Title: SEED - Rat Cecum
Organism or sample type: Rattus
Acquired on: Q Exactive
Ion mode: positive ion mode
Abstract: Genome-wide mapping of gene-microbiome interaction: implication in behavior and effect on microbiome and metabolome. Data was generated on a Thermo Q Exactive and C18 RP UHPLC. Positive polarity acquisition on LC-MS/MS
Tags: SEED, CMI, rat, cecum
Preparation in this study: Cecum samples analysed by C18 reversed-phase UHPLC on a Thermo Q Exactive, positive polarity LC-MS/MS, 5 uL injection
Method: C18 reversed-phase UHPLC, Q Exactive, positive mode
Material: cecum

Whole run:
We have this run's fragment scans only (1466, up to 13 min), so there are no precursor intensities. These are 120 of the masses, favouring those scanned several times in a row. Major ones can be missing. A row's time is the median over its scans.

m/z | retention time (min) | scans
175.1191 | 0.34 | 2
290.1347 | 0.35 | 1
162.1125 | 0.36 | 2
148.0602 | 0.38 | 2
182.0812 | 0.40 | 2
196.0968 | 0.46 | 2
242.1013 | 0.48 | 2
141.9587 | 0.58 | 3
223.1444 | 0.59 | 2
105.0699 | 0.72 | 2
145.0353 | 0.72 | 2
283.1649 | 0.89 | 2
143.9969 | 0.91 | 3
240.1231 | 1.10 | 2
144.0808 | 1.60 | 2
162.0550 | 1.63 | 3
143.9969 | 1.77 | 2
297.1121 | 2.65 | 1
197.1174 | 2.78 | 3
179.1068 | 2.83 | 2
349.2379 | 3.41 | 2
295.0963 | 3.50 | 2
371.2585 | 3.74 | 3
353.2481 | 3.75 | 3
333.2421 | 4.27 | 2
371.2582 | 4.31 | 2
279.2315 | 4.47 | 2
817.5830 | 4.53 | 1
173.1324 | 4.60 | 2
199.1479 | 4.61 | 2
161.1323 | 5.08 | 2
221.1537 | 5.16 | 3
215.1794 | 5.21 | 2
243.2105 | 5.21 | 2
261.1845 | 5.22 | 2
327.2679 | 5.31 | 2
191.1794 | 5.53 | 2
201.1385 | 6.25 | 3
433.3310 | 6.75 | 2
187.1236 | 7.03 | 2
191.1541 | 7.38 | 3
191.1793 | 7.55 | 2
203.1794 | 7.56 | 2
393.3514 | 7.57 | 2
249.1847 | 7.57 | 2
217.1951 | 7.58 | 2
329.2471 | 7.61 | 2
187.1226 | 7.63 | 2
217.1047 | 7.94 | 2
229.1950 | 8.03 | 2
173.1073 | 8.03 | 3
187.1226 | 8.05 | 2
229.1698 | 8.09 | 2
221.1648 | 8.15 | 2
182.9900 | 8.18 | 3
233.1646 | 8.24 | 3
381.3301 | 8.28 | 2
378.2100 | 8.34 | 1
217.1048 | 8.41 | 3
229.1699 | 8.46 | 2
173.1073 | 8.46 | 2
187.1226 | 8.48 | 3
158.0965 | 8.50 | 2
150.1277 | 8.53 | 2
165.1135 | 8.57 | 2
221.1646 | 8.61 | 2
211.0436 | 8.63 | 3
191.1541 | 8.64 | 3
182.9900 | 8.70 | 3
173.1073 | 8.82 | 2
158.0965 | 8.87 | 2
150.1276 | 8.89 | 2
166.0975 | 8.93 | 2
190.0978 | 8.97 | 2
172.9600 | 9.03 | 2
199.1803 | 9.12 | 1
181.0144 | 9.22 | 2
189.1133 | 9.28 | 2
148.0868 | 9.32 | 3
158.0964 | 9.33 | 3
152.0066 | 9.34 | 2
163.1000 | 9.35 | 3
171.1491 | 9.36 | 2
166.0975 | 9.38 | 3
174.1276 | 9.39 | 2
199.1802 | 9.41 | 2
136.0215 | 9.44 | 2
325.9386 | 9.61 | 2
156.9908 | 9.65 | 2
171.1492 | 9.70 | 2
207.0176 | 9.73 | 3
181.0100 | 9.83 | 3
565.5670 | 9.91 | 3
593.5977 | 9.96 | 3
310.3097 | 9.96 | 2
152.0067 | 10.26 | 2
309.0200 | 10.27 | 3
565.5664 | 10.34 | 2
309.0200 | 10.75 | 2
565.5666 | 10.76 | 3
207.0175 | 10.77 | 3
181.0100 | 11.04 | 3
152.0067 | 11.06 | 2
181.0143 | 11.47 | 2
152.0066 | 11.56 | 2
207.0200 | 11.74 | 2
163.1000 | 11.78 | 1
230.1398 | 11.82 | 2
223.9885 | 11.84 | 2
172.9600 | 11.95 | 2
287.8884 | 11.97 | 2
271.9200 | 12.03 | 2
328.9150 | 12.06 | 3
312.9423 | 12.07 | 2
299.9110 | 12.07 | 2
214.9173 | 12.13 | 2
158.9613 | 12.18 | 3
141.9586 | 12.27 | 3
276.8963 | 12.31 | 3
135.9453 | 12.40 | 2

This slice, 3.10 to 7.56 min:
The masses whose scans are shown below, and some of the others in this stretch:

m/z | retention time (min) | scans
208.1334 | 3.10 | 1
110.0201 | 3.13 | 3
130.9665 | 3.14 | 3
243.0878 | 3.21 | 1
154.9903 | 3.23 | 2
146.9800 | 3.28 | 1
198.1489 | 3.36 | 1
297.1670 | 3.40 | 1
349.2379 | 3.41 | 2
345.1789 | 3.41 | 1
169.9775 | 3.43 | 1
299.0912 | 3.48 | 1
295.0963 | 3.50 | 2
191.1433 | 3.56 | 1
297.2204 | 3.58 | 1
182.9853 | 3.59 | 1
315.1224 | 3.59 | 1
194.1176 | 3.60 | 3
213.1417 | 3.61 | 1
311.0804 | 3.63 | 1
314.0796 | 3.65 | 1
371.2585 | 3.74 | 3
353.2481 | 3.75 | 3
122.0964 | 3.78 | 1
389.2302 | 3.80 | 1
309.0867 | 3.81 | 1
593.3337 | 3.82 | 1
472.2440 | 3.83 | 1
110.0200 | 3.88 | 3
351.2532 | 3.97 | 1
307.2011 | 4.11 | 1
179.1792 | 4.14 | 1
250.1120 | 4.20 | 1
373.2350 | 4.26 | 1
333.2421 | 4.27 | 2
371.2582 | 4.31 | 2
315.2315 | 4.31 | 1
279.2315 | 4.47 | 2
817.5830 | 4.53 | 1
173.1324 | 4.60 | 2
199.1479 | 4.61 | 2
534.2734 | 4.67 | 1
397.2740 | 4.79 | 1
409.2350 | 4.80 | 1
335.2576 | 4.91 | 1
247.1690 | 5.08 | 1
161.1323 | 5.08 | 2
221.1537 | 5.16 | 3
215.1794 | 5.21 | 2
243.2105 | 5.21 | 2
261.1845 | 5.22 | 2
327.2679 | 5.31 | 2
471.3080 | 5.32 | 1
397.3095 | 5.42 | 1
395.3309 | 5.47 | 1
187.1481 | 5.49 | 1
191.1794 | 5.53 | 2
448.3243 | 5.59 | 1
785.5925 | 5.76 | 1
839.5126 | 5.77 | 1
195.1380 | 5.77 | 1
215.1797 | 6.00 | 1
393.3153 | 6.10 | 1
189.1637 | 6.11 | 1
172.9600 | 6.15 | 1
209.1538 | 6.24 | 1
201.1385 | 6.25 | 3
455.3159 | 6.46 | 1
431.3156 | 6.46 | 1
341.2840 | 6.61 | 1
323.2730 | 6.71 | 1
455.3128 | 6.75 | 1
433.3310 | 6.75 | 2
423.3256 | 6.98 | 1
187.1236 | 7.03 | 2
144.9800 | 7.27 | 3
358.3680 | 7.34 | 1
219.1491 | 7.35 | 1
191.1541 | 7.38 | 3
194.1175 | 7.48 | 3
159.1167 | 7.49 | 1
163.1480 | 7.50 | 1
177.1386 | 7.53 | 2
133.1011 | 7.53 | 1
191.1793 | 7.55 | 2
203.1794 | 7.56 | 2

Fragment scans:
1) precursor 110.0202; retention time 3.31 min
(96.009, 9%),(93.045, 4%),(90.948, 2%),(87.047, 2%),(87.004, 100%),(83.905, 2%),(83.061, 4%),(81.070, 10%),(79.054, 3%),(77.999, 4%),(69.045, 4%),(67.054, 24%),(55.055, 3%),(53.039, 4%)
Likely inorganic or metal-containing ion. This scan alone may not settle the call.

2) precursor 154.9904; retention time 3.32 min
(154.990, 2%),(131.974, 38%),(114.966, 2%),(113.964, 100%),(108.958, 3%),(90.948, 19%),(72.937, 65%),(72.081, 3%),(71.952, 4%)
Likely inorganic or metal-containing ion.

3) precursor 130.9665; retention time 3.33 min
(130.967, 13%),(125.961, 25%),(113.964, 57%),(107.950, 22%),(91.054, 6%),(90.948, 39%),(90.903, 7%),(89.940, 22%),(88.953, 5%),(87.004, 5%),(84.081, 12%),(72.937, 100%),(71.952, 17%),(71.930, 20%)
Likely inorganic or metal-containing ion.

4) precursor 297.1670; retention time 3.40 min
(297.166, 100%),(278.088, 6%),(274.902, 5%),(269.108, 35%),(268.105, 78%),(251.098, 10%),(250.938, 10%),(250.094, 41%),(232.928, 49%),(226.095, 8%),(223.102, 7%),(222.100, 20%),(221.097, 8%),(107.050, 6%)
Likely inorganic or metal-containing ion. This scan alone may not settle the call.

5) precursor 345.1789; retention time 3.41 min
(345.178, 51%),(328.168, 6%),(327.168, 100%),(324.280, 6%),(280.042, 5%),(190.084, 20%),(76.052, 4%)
Best ion formula, uncertain: C17H26N2NaO4+. This ion alone may not settle the call.
Peaks:
190.084: C9H13NNaO2+ loss of C8H13NO2
327.168: C17H24N2NaO3+ loss of H2O
345.178: C17H26N2NaO4+ (precursor)

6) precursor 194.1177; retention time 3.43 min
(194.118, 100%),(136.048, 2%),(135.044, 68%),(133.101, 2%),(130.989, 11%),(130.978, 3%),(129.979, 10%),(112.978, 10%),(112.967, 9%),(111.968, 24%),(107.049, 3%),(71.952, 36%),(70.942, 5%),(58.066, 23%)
Likely formula C11H16NO2 ([M]+, ion C11H16NO2+).

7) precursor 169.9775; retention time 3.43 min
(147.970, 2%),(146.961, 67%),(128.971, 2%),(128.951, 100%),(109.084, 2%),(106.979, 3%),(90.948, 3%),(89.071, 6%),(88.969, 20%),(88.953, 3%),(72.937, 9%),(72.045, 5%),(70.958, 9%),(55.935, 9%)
Likely inorganic or metal-containing ion.

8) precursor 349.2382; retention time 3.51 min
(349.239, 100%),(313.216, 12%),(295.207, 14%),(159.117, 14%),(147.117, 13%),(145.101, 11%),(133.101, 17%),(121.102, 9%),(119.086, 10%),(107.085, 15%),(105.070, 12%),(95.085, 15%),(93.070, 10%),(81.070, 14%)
Likely Alfadolone, CC12CC(=O)C3C(CCC4CC(O)CCC43C)C1CCC2C(=O)CO or a close isomer (C21H32O4, [M+H]+). Class: Steroids and steroid derivatives.
Peaks:
81.070: C6H9+
93.070: C7H9+
95.085: C7H11+
105.070: C8H9+
107.085: C8H11+
119.086: C9H11+
121.102: C9H13+
133.101: C10H13+
145.101: C11H13+
147.117: C11H15+
159.117: C12H15+ loss of C9H18O4
295.207: C21H27O+ loss of 3 H2O
313.216: C21H29O2+ loss of 2 H2O
349.239: C21H33O4+ (precursor)
Ranked candidates for C21H32O4 [M+H]+:
Alfadolone, CC12CC(=O)C3C(CCC4CC(O)CCC43C)C1CCC2C(=O)CO, p=33%
CC1(O)CCC2C(CCC3C2C(=O)CC2(C)C(C(=O)CO)CCC32)C1, p=7%
CC12CC(=O)C3C(CCC4CC(O)CCC43C)C1CCC2CC(=O)O, p=7%
CC(=O)C1CCC2C3CCC4CC(O)C(O)CC4(C)C3C(=O)CC12C, p=5%
something else, p=48%

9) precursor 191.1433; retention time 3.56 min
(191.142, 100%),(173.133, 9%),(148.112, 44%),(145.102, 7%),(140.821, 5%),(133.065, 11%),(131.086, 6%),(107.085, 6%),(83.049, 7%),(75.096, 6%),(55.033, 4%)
Best ion formula, uncertain: C13H19O+.

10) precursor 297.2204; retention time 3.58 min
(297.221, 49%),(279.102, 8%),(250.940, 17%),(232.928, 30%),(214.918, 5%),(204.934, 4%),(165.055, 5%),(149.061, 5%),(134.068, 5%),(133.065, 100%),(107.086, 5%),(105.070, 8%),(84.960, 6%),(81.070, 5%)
Best ion formula, uncertain: C21H29O+. This scan alone may not settle the call.
Peaks:
81.070: C6H9+
105.070: C8H9+ loss of C13H20O
107.086: C8H11+ loss of C13H18O
133.065: C9H9O+ loss of C12H20
297.221: C21H29O+ (precursor)
Ranked candidates:
CC(=O)C1CCC2C3=CC=C4C=CCCC4(C)C3CCC12C as [M+H]+, p=11%
CC(=O)C1=CCC2C3CC=C4C=CCCC4(C)C3CCC12C as [M+H]+, p=9%
16-Dehydropregnenolone, CC(=O)C1=CCC2C3CC=C4CC(O)CCC4(C)C3CCC12C as [M+H-H2O]+, p=8%
CC=C1C(=O)CC2C3CC=C4CC(O)CCC4(C)C3CCC12C as [M+H-H2O]+, p=3%
something else, p=69%

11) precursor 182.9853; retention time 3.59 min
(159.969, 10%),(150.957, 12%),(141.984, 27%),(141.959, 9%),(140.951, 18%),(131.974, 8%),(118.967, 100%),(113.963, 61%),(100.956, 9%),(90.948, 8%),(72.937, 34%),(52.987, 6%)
Likely inorganic or metal-containing ion.

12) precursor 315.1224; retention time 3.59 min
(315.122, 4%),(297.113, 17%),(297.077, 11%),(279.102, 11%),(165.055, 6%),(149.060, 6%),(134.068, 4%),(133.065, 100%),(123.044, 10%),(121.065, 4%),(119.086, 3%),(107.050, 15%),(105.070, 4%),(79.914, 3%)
Likely formula C18H18O5 ([M+H]+, ion C18H19O5+).
Peaks:
105.070: C8H9+
107.050: C7H7O+
123.044: C7H7O2+ loss of C11H12O3
133.065: C9H9O+ loss of C9H10O4
149.060: C9H9O2+ loss of C9H10O3
165.055: C9H9O3+ loss of C9H10O2
279.102: C18H15O3+ loss of 2 H2O
297.113: C18H17O4+ loss of H2O
315.122: C18H19O5+ (precursor)
Ranked candidates for C18H18O5 [M+H]+:
5-Hydroxyenterolactone, O=C1OCC(Cc2cccc(O)c2)C1Cc1cc(O)cc(O)c1, p=26%
4'-Hydroxyenterolactone, O=C1OCC(Cc2ccc(O)c(O)c2)C1Cc1cccc(O)c1, p=10%
4-Hydroxyenterolactone, O=C1OCC(Cc2cccc(O)c2)C1Cc1ccc(O)c(O)c1, p=8%
6'-Hydroxyenterolactone, O=C1OCC(Cc2cc(O)ccc2O)C1Cc1cccc(O)c1, p=4%
6-Hydroxyenterolactone, O=C1OCC(Cc2cccc(O)c2)C1Cc1cc(O)ccc1O, p=4%
something else, p=48%

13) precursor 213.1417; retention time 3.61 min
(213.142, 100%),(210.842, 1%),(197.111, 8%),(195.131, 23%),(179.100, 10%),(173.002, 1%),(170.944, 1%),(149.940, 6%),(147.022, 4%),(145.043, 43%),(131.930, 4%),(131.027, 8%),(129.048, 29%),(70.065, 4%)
Likely inorganic or metal-containing ion. This scan alone may not settle the call.

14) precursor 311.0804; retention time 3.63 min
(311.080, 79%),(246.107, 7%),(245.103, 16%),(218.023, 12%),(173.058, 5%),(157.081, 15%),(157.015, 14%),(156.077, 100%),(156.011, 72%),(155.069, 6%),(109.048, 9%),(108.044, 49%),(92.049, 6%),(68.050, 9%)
[M+H]+ of C12H14N4O4S, probably Sulfadimethoxine, COc1cc(NS(=O)(=O)c2ccc(N)cc2)nc(OC)n1. Class: Benzene and substituted derivatives.
Peaks:
68.050: C4H6N+
92.049: C6H6N+ from *c1ccc(N)cc1
108.044: C6H6NO+
156.011: C6H6NO2S+ from *S(=O)(=O)c1ccc(N)cc1
156.077: C6H10N3O2+ from *Nc1cc(OC)nc(OC)n1
218.023: C6H8N3O4S+ from *S(=O)(=O)Nc1cc(OC)nc(OC)n1
245.103: C12H13N4O2+ loss of H2O2S
311.080: C12H15N4O4S+ (precursor)
Ranked candidates for C12H14N4O4S [M+H]+:
Sulfadimethoxine, COc1cc(NS(=O)(=O)c2ccc(N)cc2)nc(OC)n1, p=79%
sulphamoprine, COc1cc(OC)nc(NS(=O)(=O)c2ccc(N)cc2)n1, p=9%
Sulfadoxine, COc1ncnc(NS(=O)(=O)c2ccc(N)cc2)c1OC, p=5%
something else, p=7%

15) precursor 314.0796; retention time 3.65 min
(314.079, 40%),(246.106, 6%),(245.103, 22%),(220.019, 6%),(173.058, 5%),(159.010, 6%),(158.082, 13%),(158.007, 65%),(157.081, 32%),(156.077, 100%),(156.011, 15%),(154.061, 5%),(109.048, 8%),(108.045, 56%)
Fragments with one fitting formula: 156.077 C6H10N3O2+, 154.061 C6H8N3O2+, 108.045 C6H6NO+.

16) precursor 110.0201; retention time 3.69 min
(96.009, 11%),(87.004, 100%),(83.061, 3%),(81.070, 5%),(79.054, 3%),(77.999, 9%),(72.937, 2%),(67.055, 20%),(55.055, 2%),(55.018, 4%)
Likely inorganic or metal-containing ion. This scan alone may not settle the call.

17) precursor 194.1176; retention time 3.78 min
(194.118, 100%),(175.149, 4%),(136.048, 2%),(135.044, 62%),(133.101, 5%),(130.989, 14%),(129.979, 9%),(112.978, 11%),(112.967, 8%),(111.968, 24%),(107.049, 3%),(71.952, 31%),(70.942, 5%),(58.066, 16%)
Likely formula C11H16NO2 ([M]+, ion C11H16NO2+).

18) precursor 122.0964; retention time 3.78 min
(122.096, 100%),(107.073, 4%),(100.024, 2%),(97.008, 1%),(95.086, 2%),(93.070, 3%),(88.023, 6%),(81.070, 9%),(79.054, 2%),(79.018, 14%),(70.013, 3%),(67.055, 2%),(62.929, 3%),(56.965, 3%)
Composition C8H12N+; not identified further.

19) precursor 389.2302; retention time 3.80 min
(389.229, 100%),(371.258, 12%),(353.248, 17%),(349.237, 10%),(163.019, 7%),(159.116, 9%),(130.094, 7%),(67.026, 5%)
Best ion formula, uncertain: C21H34NaO5+. This scan alone may not settle the call.

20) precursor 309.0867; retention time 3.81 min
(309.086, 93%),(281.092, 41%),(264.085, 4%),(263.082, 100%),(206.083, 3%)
[M+H]+ of C17H12N2O4, probably Flazin, O=C(O)c1cc2c([nH]c3ccccc32)c(-c2ccc(CO)o2)n1.
Peaks:
263.082: C16H11N2O2+ loss of CH2O2
281.092: C16H13N2O3+ loss of CO
309.086: C17H13N2O4+ (precursor)
Ranked candidates for C17H12N2O4 [M+H]+:
Flazin, O=C(O)c1cc2c([nH]c3ccccc32)c(-c2ccc(CO)o2)n1, p=75%
something else, p=25%

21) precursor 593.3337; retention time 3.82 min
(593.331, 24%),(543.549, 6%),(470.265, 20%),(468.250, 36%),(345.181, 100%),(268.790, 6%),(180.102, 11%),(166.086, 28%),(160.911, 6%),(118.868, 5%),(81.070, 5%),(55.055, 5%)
Tentatively Urobilinogen, CCC1=C(C)C(Cc2[nH]c(Cc3[nH]c(CC4NC(=O)C(C)=C4CC)c(C)c3CCC(=O)O)c(CCC(=O)O)c2C)NC1=O (C33H44N4O6, [M+H]+).
Peaks:
55.055: C4H7+
81.070: C6H9+
166.086: C9H12NO2+
180.102: C10H14NO2+
345.181: C19H25N2O4+
468.250: C26H34N3O5+ loss of C7H11NO
470.265: C26H36N3O5+ loss of C7H9NO
593.331: C33H45N4O6+ (precursor)
Ranked candidates for C33H44N4O6 [M+H]+:
Urobilinogen, CCC1=C(C)C(Cc2[nH]c(Cc3[nH]c(CC4NC(=O)C(C)=C4CC)c(C)c3CCC(=O)O)c(CCC(=O)O)c2C)NC1=O, p=51%
something else, p=49%

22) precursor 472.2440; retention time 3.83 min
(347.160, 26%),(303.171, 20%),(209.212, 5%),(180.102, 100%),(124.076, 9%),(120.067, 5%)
Candidate ion formulas, none certain: C25H34N3O6+ 0.34. Fragments with one fitting formula: 124.076 C7H10NO+.

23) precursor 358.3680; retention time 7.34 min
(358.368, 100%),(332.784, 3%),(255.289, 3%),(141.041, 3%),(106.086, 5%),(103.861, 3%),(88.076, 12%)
Composition C22H48NO2+; not identified further.
Peaks:
88.076: C4H10NO+
106.086: C4H12NO2+
358.368: C22H48NO2+ (precursor)

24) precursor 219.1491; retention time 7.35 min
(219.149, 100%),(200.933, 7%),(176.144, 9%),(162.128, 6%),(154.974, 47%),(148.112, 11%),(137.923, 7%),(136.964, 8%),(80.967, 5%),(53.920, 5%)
Composition C13H19N2O+; not identified further. This scan alone may not settle the call.

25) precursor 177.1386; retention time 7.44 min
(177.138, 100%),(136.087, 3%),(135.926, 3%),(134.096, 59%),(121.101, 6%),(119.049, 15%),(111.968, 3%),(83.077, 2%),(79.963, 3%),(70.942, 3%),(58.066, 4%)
Likely formula C11H16N2 ([M+H]+, ion C11H17N2+).
Peaks:
58.066: C3H8N+ loss of C8H9N
121.101: C9H13+ loss of C2H4N2
134.096: C9H12N+ loss of C2H5N
177.138: C11H17N2+ (precursor)
Ranked candidates for C11H16N2 [M+H]+:
1-(3-Methylphenyl)piperazine, Cc1cccc(N2CCNCC2)c1, p=20%
1-(4-methylphenyl)piperazine, Cc1ccc(N2CCNCC2)cc1, p=5%
Ortho-Methylphenylpiperazine, Cc1ccccc1N1CCNCC1, p=3%
1-methyl-3-phenylpiperazine, CN1CCNC(c2ccccc2)C1, p=3%
something else, p=69%

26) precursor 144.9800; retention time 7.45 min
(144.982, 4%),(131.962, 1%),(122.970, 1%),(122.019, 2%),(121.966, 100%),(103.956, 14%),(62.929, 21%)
Likely inorganic or metal-containing ion. This scan alone may not settle the call.

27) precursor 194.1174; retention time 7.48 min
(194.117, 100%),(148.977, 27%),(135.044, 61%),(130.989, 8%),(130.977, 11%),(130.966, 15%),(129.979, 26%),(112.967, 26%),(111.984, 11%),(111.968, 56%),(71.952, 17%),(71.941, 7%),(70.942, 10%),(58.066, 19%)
Likely formula C11H16NO2 ([M]+, ion C11H16NO2+). Some main peaks are unassigned, so the spectrum may be mixed.

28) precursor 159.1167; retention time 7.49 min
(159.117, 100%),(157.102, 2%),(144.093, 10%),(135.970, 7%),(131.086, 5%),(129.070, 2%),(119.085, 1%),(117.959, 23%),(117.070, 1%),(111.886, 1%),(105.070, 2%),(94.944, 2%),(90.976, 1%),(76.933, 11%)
Composition C12H15+; not identified further. May be an in-source fragment.

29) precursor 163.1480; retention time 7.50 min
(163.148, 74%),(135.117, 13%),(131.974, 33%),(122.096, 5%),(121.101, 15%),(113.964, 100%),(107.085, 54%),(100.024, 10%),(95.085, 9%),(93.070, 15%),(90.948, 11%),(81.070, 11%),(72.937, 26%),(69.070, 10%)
Composition C12H19+; not identified further. This scan alone may not settle the call.

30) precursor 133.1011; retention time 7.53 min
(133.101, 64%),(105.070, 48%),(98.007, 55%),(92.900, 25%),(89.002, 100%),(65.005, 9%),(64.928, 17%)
Composition C10H13+; not identified further.

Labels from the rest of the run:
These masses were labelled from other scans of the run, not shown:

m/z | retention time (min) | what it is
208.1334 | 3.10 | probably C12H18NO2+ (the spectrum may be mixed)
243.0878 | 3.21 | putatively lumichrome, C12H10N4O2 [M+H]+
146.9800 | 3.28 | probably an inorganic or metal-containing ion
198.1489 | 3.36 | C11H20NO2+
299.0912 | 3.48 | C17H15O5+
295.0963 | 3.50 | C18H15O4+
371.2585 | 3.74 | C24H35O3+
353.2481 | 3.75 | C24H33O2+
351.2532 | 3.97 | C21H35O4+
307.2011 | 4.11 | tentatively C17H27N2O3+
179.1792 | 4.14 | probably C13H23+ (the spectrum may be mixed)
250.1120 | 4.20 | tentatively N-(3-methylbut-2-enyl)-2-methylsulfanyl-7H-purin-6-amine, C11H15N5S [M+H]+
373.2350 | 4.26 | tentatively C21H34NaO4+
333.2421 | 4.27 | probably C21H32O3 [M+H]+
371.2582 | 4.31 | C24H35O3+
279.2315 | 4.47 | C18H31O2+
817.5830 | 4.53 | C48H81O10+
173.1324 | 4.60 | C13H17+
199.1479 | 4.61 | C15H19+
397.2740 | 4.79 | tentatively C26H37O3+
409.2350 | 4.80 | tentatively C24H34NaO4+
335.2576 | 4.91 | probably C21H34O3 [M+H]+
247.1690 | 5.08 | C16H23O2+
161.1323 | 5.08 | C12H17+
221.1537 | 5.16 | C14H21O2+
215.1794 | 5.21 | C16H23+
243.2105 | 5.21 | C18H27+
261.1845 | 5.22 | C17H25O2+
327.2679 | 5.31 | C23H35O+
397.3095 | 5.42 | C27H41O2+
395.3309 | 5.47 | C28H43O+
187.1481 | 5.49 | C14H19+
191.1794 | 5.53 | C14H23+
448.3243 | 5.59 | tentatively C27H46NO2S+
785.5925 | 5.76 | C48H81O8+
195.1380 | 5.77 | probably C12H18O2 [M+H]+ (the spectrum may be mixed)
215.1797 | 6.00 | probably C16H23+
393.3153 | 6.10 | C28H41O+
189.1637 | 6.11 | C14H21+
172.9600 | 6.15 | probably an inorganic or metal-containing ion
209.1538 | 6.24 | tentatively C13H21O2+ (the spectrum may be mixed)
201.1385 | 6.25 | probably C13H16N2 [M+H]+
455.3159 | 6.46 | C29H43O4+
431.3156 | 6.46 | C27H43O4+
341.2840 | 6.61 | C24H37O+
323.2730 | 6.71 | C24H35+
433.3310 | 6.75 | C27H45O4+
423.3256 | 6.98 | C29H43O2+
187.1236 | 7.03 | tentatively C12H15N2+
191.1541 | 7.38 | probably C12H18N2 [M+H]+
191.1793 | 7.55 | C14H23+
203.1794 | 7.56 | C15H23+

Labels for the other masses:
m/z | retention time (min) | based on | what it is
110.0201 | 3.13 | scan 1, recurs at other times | probably an inorganic or metal-containing ion (perhaps background, or a peak's tail)
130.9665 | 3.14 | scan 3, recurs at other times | probably an inorganic or metal-containing ion (perhaps background, or a peak's tail)
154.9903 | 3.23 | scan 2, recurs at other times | probably an inorganic or metal-containing ion (perhaps background, or a peak's tail)
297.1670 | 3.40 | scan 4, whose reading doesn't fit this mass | not assigned
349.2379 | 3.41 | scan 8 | likely Alfadolone or an isomer, C21H32O4 [M+H]+
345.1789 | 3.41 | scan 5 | tentatively C17H26N2NaO4+
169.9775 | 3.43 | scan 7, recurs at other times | probably an inorganic or metal-containing ion (perhaps background, or a peak's tail)
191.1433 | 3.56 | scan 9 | tentatively C13H19O+
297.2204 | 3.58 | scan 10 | tentatively C21H29O+
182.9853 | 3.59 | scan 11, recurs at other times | probably an inorganic or metal-containing ion (perhaps background, or a peak's tail)
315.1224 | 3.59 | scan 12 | probably C18H18O5 [M+H]+
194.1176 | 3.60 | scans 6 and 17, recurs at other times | probably C11H16NO2 [M]+ (perhaps background, or a peak's tail)
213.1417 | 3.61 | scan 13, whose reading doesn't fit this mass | not assigned
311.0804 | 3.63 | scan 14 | likely Sulfadimethoxine, C12H14N4O4S [M+H]+, often an added standard
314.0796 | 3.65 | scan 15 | not assigned
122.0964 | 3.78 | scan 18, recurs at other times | probably C8H12N+ (perhaps background, or a peak's tail)
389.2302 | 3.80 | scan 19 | tentatively C21H34NaO5+
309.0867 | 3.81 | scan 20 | likely Flazin, C17H12N2O4 [M+H]+
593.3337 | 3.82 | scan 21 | tentatively Urobilinogen, C33H44N4O6 [M+H]+
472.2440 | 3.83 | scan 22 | not assigned
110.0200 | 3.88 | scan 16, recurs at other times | probably an inorganic or metal-containing ion (perhaps background, or a peak's tail)
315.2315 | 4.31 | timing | probably [M+H-H2O]+ of the molecule that gives 333.2421 (C21H32O3)
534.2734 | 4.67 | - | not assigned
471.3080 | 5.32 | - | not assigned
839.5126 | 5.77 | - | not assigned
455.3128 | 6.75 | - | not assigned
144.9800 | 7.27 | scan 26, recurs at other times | probably an inorganic or metal-containing ion (perhaps background, or a peak's tail)
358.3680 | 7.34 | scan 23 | C22H48NO2+
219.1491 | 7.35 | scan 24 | probably C13H19N2O+
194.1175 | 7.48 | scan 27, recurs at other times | probably C11H16NO2 [M]+ (the spectrum may be mixed) (perhaps background, or a peak's tail)
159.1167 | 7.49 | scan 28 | probably C12H15+
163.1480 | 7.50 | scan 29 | probably C12H19+
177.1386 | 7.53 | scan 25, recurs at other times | probably C11H16N2 [M+H]+ (perhaps background, or a peak's tail)
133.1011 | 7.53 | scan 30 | probably C10H13+

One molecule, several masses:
- At 4.27 min, 2 masses probably come from one molecule, C21H32O3: 333.2421 [M+H]+ and 315.2315 [M+H-H2O]+.